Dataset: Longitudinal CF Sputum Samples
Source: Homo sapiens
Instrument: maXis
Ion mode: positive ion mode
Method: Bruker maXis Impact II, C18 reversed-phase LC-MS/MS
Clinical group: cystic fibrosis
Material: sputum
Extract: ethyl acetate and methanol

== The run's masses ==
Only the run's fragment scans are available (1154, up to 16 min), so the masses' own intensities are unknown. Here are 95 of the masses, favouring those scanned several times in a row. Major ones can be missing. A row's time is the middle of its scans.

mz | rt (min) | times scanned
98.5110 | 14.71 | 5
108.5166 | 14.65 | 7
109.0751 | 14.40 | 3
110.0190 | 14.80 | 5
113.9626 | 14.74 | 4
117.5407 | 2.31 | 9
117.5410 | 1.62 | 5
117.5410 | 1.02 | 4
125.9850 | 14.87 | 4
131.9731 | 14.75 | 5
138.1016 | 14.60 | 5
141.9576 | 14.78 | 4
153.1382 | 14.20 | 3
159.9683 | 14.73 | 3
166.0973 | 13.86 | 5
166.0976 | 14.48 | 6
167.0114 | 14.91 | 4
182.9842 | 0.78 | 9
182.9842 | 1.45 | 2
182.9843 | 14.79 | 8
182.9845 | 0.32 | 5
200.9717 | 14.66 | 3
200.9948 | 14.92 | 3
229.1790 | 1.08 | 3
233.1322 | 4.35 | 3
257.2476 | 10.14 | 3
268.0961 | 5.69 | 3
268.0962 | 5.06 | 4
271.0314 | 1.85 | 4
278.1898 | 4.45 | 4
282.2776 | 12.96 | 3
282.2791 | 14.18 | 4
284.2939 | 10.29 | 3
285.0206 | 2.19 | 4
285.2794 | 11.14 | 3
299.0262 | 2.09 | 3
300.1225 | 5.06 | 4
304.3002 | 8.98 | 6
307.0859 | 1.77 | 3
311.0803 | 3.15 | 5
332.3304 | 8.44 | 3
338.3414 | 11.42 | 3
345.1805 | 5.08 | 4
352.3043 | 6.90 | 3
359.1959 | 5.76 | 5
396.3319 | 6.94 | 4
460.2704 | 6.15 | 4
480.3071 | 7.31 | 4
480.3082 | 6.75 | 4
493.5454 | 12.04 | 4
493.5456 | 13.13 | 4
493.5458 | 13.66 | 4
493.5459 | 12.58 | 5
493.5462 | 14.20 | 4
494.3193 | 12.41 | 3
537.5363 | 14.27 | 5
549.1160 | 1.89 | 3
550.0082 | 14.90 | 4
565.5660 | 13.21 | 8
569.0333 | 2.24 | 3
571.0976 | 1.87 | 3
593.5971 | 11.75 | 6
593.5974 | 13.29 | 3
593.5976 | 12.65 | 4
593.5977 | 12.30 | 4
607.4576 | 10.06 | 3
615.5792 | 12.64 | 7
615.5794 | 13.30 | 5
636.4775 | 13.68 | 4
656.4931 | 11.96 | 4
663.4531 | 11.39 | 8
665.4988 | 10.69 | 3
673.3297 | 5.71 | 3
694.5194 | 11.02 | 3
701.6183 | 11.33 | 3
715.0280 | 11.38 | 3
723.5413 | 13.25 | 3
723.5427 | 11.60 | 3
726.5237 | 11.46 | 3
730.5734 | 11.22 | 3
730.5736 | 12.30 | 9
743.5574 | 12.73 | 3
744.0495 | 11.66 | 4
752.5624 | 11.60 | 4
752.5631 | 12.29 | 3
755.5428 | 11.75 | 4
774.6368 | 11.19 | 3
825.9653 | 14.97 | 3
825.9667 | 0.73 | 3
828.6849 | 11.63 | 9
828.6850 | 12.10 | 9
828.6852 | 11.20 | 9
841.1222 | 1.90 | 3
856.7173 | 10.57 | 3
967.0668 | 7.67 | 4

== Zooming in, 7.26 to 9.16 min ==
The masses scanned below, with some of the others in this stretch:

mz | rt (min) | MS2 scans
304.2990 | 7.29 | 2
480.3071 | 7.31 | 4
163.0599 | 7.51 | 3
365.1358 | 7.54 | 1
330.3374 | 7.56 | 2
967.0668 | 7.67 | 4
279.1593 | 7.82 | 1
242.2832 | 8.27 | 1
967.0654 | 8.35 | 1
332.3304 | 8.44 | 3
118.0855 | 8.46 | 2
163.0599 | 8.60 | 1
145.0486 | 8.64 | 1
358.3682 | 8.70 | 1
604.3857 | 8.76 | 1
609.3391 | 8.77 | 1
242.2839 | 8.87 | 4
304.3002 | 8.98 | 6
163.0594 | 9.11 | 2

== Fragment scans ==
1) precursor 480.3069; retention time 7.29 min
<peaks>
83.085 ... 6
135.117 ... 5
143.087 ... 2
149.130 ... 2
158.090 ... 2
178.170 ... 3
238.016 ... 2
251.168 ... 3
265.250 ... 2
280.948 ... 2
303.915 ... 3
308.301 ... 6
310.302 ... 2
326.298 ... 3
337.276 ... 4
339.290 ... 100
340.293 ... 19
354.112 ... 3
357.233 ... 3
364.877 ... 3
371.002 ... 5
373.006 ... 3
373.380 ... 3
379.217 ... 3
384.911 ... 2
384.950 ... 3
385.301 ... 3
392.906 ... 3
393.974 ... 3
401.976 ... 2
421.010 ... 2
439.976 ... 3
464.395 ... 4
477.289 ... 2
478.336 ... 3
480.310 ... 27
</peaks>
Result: [M+H]+ of LPE 18:1, C23H46NO7P (rule-based lipid annotation).
Peak formulas, by exact mass:
83.085 C6H11+
135.117 C10H15+
337.276 C21H37O3+
339.290 C21H39O3+
480.310 precursor

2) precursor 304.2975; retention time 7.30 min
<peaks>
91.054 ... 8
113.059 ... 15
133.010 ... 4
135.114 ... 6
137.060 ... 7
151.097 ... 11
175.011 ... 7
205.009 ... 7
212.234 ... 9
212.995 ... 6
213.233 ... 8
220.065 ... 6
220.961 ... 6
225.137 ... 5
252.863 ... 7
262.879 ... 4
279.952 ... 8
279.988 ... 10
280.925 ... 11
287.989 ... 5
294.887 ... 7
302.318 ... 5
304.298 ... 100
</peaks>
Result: Ion formula probably C21H38N+. A better scan would help confirm this.

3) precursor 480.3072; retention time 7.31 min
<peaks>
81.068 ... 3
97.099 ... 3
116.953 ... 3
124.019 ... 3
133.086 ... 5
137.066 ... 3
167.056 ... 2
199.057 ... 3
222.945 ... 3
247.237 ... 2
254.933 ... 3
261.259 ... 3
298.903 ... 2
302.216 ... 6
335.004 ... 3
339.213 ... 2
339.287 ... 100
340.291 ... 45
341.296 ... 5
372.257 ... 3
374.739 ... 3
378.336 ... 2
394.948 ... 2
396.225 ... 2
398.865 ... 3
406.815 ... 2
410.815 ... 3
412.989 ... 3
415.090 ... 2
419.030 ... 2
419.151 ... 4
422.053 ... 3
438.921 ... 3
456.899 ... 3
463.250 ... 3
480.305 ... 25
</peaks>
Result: Level 3: LPE 18:1 | C23H46NO7P | [M+H]+.
Peak formulas, by exact mass:
133.086 C6H13O3+
339.287 C21H39O3+
480.305 precursor

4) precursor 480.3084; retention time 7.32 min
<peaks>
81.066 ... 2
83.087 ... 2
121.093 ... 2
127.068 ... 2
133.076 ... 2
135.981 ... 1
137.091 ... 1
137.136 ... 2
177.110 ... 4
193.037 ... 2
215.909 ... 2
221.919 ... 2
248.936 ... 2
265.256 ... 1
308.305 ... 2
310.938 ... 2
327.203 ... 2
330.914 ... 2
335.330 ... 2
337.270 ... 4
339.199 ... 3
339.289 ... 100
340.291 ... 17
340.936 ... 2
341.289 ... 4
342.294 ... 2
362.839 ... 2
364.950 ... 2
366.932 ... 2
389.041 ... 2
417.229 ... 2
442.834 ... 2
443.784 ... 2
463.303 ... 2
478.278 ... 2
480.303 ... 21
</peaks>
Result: Level 3: LPE 18:1 | C23H46NO7P | [M+H]+.
Peak formulas, by exact mass:
337.270 C21H37O3+
339.289 C21H39O3+
480.303 precursor

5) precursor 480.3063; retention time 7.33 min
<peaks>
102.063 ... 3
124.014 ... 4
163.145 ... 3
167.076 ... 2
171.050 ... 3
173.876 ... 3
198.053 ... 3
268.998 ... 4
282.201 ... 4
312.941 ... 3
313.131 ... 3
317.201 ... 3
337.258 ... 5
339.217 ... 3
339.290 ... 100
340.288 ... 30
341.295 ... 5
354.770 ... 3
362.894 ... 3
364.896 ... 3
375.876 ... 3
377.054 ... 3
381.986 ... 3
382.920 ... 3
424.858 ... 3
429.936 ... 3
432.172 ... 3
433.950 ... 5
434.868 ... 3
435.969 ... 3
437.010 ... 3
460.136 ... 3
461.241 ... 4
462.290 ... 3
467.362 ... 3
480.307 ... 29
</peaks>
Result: Level 3: LPE 18:1 | C23H46NO7P | [M+H]+.
Peak formulas, by exact mass:
339.290 C21H39O3+
480.307 precursor

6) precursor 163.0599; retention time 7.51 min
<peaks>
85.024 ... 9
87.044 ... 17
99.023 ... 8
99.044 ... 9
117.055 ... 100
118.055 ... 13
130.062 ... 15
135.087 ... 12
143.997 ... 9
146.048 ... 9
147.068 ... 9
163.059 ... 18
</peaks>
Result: Composition C6H11O5+; not identified further.
Peak formulas, by exact mass:
87.044 C4H7O2+ loss of C2H4O3
99.044 C5H7O2+ loss of CH2O2 + H2O
117.055 C5H9O3+ loss of CH2O2
163.059 precursor

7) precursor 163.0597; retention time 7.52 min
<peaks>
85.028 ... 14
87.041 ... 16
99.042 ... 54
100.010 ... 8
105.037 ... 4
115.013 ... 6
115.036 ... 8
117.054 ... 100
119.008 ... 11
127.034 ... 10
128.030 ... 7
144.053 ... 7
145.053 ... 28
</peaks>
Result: Composition C6H11O5+; not identified further. A better scan would help confirm this.
Peak formulas, by exact mass:
85.028 C4H5O2+ loss of C2H6O3
117.054 C5H9O3+ loss of CH2O2

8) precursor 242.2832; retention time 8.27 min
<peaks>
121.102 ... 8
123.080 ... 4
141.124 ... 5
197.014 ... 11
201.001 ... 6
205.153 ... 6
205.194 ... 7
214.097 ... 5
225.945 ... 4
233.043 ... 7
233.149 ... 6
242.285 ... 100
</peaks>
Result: Ion formula probably C16H36N+.

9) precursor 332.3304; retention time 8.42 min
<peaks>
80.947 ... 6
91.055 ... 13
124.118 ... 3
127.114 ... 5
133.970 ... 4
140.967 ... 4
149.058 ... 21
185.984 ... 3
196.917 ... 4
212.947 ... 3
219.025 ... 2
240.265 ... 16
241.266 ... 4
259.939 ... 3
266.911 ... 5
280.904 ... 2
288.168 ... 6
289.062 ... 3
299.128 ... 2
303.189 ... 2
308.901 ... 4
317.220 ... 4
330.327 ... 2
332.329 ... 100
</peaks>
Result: Ion formula probably C23H42N+.

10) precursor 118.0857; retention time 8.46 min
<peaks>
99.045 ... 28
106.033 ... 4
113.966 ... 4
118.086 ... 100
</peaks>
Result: Ion formula probably C5H12NO2+.

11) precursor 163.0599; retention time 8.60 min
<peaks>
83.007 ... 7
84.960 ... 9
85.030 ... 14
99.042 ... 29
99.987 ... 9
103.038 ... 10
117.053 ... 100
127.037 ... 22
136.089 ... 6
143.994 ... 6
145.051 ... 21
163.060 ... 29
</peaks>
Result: Composition C6H11O5+; not identified further. A better scan would help confirm this.
Peak formulas, by exact mass:
99.042 C5H7O2+ loss of CH2O2 + H2O
103.038 C4H7O3+ loss of C2H4O2
117.053 C5H9O3+ loss of CH2O2
163.060 precursor

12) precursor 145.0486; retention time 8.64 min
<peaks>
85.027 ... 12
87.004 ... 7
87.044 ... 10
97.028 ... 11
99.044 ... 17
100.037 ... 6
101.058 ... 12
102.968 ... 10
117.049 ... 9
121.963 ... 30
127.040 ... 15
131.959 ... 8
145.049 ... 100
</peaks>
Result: Ion formula probably C6H9O4+.

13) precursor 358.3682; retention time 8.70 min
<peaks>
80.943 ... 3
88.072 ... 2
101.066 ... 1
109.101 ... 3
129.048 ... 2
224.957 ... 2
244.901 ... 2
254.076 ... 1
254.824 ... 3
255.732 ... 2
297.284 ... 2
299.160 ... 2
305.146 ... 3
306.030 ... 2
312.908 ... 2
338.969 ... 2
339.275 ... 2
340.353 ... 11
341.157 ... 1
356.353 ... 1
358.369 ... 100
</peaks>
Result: Ion formula probably C22H48NO2+.

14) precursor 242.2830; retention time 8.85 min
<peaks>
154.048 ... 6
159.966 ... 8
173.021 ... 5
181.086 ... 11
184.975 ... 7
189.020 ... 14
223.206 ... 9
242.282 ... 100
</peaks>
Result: Ion formula probably C16H36N+.

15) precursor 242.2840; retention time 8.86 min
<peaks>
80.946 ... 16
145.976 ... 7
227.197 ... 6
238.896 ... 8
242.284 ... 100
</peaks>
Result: Ion formula probably C16H36N+.

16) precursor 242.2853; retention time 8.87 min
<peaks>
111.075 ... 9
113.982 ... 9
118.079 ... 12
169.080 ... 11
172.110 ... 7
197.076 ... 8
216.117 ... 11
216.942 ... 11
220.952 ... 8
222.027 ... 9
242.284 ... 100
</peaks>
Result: Ion formula probably C16H36N+. A better scan would help confirm this.

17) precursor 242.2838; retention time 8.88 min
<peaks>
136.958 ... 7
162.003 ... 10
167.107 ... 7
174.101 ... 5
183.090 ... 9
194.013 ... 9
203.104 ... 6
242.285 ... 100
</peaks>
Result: Ion formula probably C16H36N+.

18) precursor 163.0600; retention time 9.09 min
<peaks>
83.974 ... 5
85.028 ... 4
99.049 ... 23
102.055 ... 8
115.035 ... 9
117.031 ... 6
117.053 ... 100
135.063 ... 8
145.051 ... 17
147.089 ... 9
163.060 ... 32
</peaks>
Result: Composition C6H11O5+; not identified further. A better scan would help confirm this.

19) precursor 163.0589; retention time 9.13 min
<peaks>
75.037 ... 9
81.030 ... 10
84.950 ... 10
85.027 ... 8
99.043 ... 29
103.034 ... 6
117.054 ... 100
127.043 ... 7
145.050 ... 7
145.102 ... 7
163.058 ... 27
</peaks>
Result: Composition C6H11O5+; not identified further.
Peak formulas, by exact mass:
85.027 C4H5O2+ loss of C2H6O3
99.043 C5H7O2+ loss of CH2O2 + H2O
117.054 C5H9O3+ loss of CH2O2
145.050 C6H9O4+ loss of H2O
163.058 precursor

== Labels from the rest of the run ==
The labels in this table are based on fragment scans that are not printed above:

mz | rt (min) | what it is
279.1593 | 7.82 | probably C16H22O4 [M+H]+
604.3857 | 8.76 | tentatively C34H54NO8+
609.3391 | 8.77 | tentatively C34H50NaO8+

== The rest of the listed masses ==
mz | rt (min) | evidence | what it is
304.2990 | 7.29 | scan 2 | tentatively C21H38N+
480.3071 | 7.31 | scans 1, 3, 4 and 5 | LPE 18:1, C23H46NO7P [M+H]+
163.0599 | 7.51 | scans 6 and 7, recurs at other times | C6H11O5+ (perhaps background, or a peak's tail)
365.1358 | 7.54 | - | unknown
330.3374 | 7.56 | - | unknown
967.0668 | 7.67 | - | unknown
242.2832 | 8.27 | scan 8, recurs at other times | tentatively C16H36N+ (perhaps background, or a peak's tail)
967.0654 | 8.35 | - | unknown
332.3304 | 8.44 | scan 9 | tentatively C23H42N+
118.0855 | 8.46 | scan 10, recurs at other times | tentatively C5H12NO2+ (perhaps background, or a peak's tail)
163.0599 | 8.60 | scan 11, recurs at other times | probably C6H11O5+ (perhaps background, or a peak's tail)
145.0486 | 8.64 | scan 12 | tentatively C6H9O4+
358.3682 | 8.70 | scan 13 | tentatively C22H48NO2+
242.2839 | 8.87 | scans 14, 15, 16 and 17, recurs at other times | tentatively C16H36N+ (perhaps background, or a peak's tail)
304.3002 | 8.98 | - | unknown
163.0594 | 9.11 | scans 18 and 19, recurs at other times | probably C6H11O5+ (perhaps background, or a peak's tail)